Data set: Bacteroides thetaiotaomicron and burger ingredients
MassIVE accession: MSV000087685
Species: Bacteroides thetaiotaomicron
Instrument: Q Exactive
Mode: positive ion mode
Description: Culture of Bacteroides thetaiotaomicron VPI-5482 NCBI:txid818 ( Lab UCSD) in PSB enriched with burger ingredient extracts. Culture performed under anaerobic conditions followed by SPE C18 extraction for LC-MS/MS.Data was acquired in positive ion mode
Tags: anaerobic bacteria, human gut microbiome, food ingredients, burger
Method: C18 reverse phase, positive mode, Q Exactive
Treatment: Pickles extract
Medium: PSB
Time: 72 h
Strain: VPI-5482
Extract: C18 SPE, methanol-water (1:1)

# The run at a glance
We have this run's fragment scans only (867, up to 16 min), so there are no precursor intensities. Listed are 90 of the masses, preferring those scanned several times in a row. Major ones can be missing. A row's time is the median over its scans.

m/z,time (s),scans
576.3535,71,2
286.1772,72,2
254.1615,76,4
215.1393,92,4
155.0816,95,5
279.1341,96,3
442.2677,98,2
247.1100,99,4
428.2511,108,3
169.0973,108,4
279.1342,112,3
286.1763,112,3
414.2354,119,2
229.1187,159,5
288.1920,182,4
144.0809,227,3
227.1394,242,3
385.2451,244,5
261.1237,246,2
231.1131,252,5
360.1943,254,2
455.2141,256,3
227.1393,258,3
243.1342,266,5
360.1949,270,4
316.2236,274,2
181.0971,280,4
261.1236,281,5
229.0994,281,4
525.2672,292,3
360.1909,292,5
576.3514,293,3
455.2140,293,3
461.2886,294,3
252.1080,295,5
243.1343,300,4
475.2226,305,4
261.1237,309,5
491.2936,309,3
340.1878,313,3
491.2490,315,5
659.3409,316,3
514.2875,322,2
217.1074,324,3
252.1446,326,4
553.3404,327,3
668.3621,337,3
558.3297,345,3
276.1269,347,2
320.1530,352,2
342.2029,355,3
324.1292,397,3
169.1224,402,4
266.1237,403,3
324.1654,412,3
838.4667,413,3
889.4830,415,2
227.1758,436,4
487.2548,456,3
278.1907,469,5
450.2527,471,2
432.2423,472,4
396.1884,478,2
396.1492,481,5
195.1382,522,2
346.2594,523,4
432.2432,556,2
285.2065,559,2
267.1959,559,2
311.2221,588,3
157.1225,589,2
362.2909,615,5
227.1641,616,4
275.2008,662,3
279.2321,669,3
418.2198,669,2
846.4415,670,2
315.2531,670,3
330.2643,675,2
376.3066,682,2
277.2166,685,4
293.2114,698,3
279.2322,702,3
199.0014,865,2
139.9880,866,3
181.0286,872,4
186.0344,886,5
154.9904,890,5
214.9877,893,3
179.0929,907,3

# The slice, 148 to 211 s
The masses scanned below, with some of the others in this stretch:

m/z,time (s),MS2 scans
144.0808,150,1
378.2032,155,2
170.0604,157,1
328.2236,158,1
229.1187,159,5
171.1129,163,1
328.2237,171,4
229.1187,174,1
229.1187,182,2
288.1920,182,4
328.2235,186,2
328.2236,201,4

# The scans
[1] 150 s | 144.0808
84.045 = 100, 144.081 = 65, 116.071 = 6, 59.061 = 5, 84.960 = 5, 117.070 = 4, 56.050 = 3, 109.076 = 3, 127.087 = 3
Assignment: Ion formula probably C10H10N+. Possibly formed in the source. Some main peaks are unassigned, so the spectrum may be mixed.

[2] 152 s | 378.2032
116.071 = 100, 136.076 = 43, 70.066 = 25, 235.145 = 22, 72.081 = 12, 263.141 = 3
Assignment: Likely formula C19H27N3O5 ([M+H]+, ion C19H28N3O5+). Estimated probability 1.00.
Ranked candidates for C19H27N3O5 [M+H]+:
- 27% Val-Tyr-Pro, CC(C)C(N)C(=O)NC(Cc1ccc(O)cc1)C(=O)N1CCCC1C(=O)O
- 20% Tyr-Val-Pro, CC(C)C(NC(=O)C(N)Cc1ccc(O)cc1)C(=O)N1CCCC1C(=O)O
- 53% other

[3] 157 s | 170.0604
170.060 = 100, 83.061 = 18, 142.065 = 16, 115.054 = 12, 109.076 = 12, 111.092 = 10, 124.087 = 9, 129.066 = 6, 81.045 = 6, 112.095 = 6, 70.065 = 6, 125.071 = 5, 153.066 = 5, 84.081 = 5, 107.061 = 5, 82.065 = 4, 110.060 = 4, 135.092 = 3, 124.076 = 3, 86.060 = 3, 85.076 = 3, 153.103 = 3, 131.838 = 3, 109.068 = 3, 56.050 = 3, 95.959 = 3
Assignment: Precursor loses CO to 142.065. Ion formula probably C11H8NO+.

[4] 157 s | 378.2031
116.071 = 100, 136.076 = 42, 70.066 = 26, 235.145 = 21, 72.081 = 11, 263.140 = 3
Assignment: Likely formula C19H27N3O5 ([M+H]+, ion C19H28N3O5+). Estimated probability 1.00.
Ranked candidates for C19H27N3O5 [M+H]+:
- 27% Val-Tyr-Pro, CC(C)C(N)C(=O)NC(Cc1ccc(O)cc1)C(=O)N1CCCC1C(=O)O
- 20% Tyr-Val-Pro, CC(C)C(NC(=O)C(N)Cc1ccc(O)cc1)C(=O)N1CCCC1C(=O)O
- 53% other

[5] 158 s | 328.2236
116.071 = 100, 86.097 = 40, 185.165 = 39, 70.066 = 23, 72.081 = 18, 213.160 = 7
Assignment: Likely formula C16H29N3O4 ([M+H]+, ion C16H30N3O4+). Estimated probability 0.99.
Ranked candidates for C16H29N3O4 [M+H]+:
- 10% Ile-Val-Pro, CCC(C)C(N)C(=O)NC(C(=O)N1CCCC1C(=O)O)C(C)C
- 8% Val-Ile-Pro, CCC(C)C(NC(=O)C(N)C(C)C)C(=O)N1CCCC1C(=O)O
- 6% Leu-Val-Pro, CC(C)CC(N)C(=O)NC(C(=O)N1CCCC1C(=O)O)C(C)C
- 4% Val-Leu-Pro, CC(C)CC(NC(=O)C(N)C(C)C)C(=O)N1CCCC1C(=O)O
- 72% other

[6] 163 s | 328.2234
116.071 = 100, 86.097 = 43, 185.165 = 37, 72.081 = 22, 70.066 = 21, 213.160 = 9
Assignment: Likely formula C16H29N3O4 ([M+H]+, ion C16H30N3O4+). Estimated probability 0.99. Likely class: Carboxylic acids and derivatives.
Ranked candidates for C16H29N3O4 [M+H]+:
- 10% Ile-Val-Pro, CCC(C)C(N)C(=O)NC(C(=O)N1CCCC1C(=O)O)C(C)C
- 8% Val-Ile-Pro, CCC(C)C(NC(=O)C(N)C(C)C)C(=O)N1CCCC1C(=O)O
- 6% Leu-Val-Pro, CC(C)CC(N)C(=O)NC(C(=O)N1CCCC1C(=O)O)C(C)C
- 4% Val-Leu-Pro, CC(C)CC(NC(=O)C(N)C(C)C)C(=O)N1CCCC1C(=O)O
- 72% other

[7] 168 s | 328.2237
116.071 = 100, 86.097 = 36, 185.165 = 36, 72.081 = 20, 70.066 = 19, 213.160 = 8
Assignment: Likely formula C16H29N3O4 ([M+H]+, ion C16H30N3O4+). Estimated probability 0.99.
Ranked candidates for C16H29N3O4 [M+H]+:
- 10% Ile-Val-Pro, CCC(C)C(N)C(=O)NC(C(=O)N1CCCC1C(=O)O)C(C)C
- 8% Val-Ile-Pro, CCC(C)C(NC(=O)C(N)C(C)C)C(=O)N1CCCC1C(=O)O
- 6% Leu-Val-Pro, CC(C)CC(N)C(=O)NC(C(=O)N1CCCC1C(=O)O)C(C)C
- 4% Val-Leu-Pro, CC(C)CC(NC(=O)C(N)C(C)C)C(=O)N1CCCC1C(=O)O
- 72% other

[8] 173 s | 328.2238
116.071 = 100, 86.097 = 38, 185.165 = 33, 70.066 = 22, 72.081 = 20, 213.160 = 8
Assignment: Likely formula C16H29N3O4 ([M+H]+, ion C16H30N3O4+). Estimated probability 0.99.
Ranked candidates for C16H29N3O4 [M+H]+:
- 10% Ile-Val-Pro, CCC(C)C(N)C(=O)NC(C(=O)N1CCCC1C(=O)O)C(C)C
- 8% Val-Ile-Pro, CCC(C)C(NC(=O)C(N)C(C)C)C(=O)N1CCCC1C(=O)O
- 6% Leu-Val-Pro, CC(C)CC(N)C(=O)NC(C(=O)N1CCCC1C(=O)O)C(C)C
- 4% Val-Leu-Pro, CC(C)CC(NC(=O)C(N)C(C)C)C(=O)N1CCCC1C(=O)O
- 72% other

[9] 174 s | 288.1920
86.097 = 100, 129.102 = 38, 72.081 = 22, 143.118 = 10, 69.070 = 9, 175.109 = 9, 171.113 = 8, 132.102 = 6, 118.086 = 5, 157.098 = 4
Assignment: Tentatively Ile-Gly-Val, CCC(C)C(N)C(=O)NCC(=O)NC(C(=O)O)C(C)C or a related isomer (C13H25N3O4, [M+H]+). Estimated probability 0.57.

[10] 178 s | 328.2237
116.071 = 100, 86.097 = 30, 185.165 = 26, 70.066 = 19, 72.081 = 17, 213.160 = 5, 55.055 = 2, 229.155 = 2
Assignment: Likely formula C16H29N3O4 ([M+H]+, ion C16H30N3O4+). Estimated probability 0.99.
Ranked candidates for C16H29N3O4 [M+H]+:
- 10% Ile-Val-Pro, CCC(C)C(N)C(=O)NC(C(=O)N1CCCC1C(=O)O)C(C)C
- 8% Val-Ile-Pro, CCC(C)C(NC(=O)C(N)C(C)C)C(=O)N1CCCC1C(=O)O
- 6% Leu-Val-Pro, CC(C)CC(N)C(=O)NC(C(=O)N1CCCC1C(=O)O)C(C)C
- 4% Val-Leu-Pro, CC(C)CC(NC(=O)C(N)C(C)C)C(=O)N1CCCC1C(=O)O
- 72% other

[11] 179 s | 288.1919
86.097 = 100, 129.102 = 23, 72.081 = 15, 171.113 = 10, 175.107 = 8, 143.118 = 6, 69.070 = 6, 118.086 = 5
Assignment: Tentatively Ile-Gly-Val, CCC(C)C(N)C(=O)NCC(=O)NC(C(=O)O)C(C)C or a related isomer (C13H25N3O4, [M+H]+). Estimated probability 0.57. Likely class: Polypeptides.

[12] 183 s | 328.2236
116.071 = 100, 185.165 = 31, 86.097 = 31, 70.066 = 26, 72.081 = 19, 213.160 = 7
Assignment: Likely formula C16H29N3O4 ([M+H]+, ion C16H30N3O4+). Estimated probability 0.99.
Ranked candidates for C16H29N3O4 [M+H]+:
- 10% Ile-Val-Pro, CCC(C)C(N)C(=O)NC(C(=O)N1CCCC1C(=O)O)C(C)C
- 8% Val-Ile-Pro, CCC(C)C(NC(=O)C(N)C(C)C)C(=O)N1CCCC1C(=O)O
- 6% Leu-Val-Pro, CC(C)CC(N)C(=O)NC(C(=O)N1CCCC1C(=O)O)C(C)C
- 4% Val-Leu-Pro, CC(C)CC(NC(=O)C(N)C(C)C)C(=O)N1CCCC1C(=O)O
- 72% other

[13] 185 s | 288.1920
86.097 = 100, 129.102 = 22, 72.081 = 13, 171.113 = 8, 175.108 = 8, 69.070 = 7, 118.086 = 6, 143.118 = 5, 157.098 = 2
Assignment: Tentatively Ile-Gly-Val, CCC(C)C(N)C(=O)NCC(=O)NC(C(=O)O)C(C)C or a related isomer (C13H25N3O4, [M+H]+). Estimated probability 0.57.

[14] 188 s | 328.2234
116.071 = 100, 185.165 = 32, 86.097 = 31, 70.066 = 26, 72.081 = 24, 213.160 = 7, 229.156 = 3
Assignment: Likely formula C16H29N3O4 ([M+H]+, ion C16H30N3O4+). Estimated probability 0.99.
Ranked candidates for C16H29N3O4 [M+H]+:
- 10% Ile-Val-Pro, CCC(C)C(N)C(=O)NC(C(=O)N1CCCC1C(=O)O)C(C)C
- 8% Val-Ile-Pro, CCC(C)C(NC(=O)C(N)C(C)C)C(=O)N1CCCC1C(=O)O
- 6% Leu-Val-Pro, CC(C)CC(N)C(=O)NC(C(=O)N1CCCC1C(=O)O)C(C)C
- 4% Val-Leu-Pro, CC(C)CC(NC(=O)C(N)C(C)C)C(=O)N1CCCC1C(=O)O
- 72% other

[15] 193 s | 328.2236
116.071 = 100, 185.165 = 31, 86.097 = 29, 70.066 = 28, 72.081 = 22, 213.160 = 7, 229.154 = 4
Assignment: Likely formula C16H29N3O4 ([M+H]+, ion C16H30N3O4+). Estimated probability 0.99. Likely class: Carboxylic acids and derivatives.
Ranked candidates for C16H29N3O4 [M+H]+:
- 10% Ile-Val-Pro, CCC(C)C(N)C(=O)NC(C(=O)N1CCCC1C(=O)O)C(C)C
- 8% Val-Ile-Pro, CCC(C)C(NC(=O)C(N)C(C)C)C(=O)N1CCCC1C(=O)O
- 6% Leu-Val-Pro, CC(C)CC(N)C(=O)NC(C(=O)N1CCCC1C(=O)O)C(C)C
- 4% Val-Leu-Pro, CC(C)CC(NC(=O)C(N)C(C)C)C(=O)N1CCCC1C(=O)O
- 72% other

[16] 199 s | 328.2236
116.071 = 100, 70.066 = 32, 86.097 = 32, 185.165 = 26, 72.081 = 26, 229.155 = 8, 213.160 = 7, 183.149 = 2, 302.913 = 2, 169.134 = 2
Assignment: Likely formula C16H29N3O4 ([M+H]+, ion C16H30N3O4+). Estimated probability 0.99.
Ranked candidates for C16H29N3O4 [M+H]+:
- 10% Ile-Val-Pro, CCC(C)C(N)C(=O)NC(C(=O)N1CCCC1C(=O)O)C(C)C
- 8% Val-Ile-Pro, CCC(C)C(NC(=O)C(N)C(C)C)C(=O)N1CCCC1C(=O)O
- 6% Leu-Val-Pro, CC(C)CC(N)C(=O)NC(C(=O)N1CCCC1C(=O)O)C(C)C
- 4% Val-Leu-Pro, CC(C)CC(NC(=O)C(N)C(C)C)C(=O)N1CCCC1C(=O)O
- 72% other

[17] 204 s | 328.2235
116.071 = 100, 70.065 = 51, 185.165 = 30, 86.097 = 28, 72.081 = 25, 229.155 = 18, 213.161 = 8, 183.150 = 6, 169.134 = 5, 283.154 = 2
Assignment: Likely formula C16H29N3O4 ([M+H]+, ion C16H30N3O4+). Estimated probability 0.98. Likely class: Carboxylic acids and derivatives.
Ranked candidates for C16H29N3O4 [M+H]+:
- 10% Ile-Val-Pro, CCC(C)C(N)C(=O)NC(C(=O)N1CCCC1C(=O)O)C(C)C
- 8% Val-Ile-Pro, CCC(C)C(NC(=O)C(N)C(C)C)C(=O)N1CCCC1C(=O)O
- 6% Leu-Val-Pro, CC(C)CC(N)C(=O)NC(C(=O)N1CCCC1C(=O)O)C(C)C
- 4% Val-Leu-Pro, CC(C)CC(NC(=O)C(N)C(C)C)C(=O)N1CCCC1C(=O)O
- 72% other

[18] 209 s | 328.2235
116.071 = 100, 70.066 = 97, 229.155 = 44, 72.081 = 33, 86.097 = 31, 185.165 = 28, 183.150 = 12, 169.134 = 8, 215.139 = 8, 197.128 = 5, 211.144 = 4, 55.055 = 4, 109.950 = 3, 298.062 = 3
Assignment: Likely formula C16H29N3O4 ([M+H]+, ion C16H30N3O4+). Estimated probability 0.98. Likely class: Carboxylic acids and derivatives.
Ranked candidates for C16H29N3O4 [M+H]+:
- 14% Ile-Val-Pro, CCC(C)C(N)C(=O)NC(C(=O)N1CCCC1C(=O)O)C(C)C
- 6% Leu-Val-Pro, CC(C)CC(N)C(=O)NC(C(=O)N1CCCC1C(=O)O)C(C)C
- 6% Val-Ile-Pro, CCC(C)C(NC(=O)C(N)C(C)C)C(=O)N1CCCC1C(=O)O
- 74% other

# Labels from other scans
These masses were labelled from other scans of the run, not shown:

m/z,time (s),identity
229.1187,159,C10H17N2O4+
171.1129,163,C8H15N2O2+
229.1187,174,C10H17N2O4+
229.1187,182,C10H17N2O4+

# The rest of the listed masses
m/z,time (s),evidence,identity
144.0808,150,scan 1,tentatively C10H10N+ (the spectrum may be mixed)
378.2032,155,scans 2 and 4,probably C19H27N3O5 [M+H]+
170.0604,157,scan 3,tentatively C11H8NO+
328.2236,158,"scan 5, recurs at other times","probably C16H29N3O4 [M+H]+ (perhaps background, or a peak's tail)"
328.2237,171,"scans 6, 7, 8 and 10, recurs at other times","probably C16H29N3O4 [M+H]+ (perhaps background, or a peak's tail)"
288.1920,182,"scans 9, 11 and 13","tentatively Ile-Gly-Val or an isomer, C13H25N3O4 [M+H]+"
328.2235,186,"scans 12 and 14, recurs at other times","probably C16H29N3O4 [M+H]+ (perhaps background, or a peak's tail)"
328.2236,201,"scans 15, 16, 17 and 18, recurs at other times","probably C16H29N3O4 [M+H]+ (perhaps background, or a peak's tail)"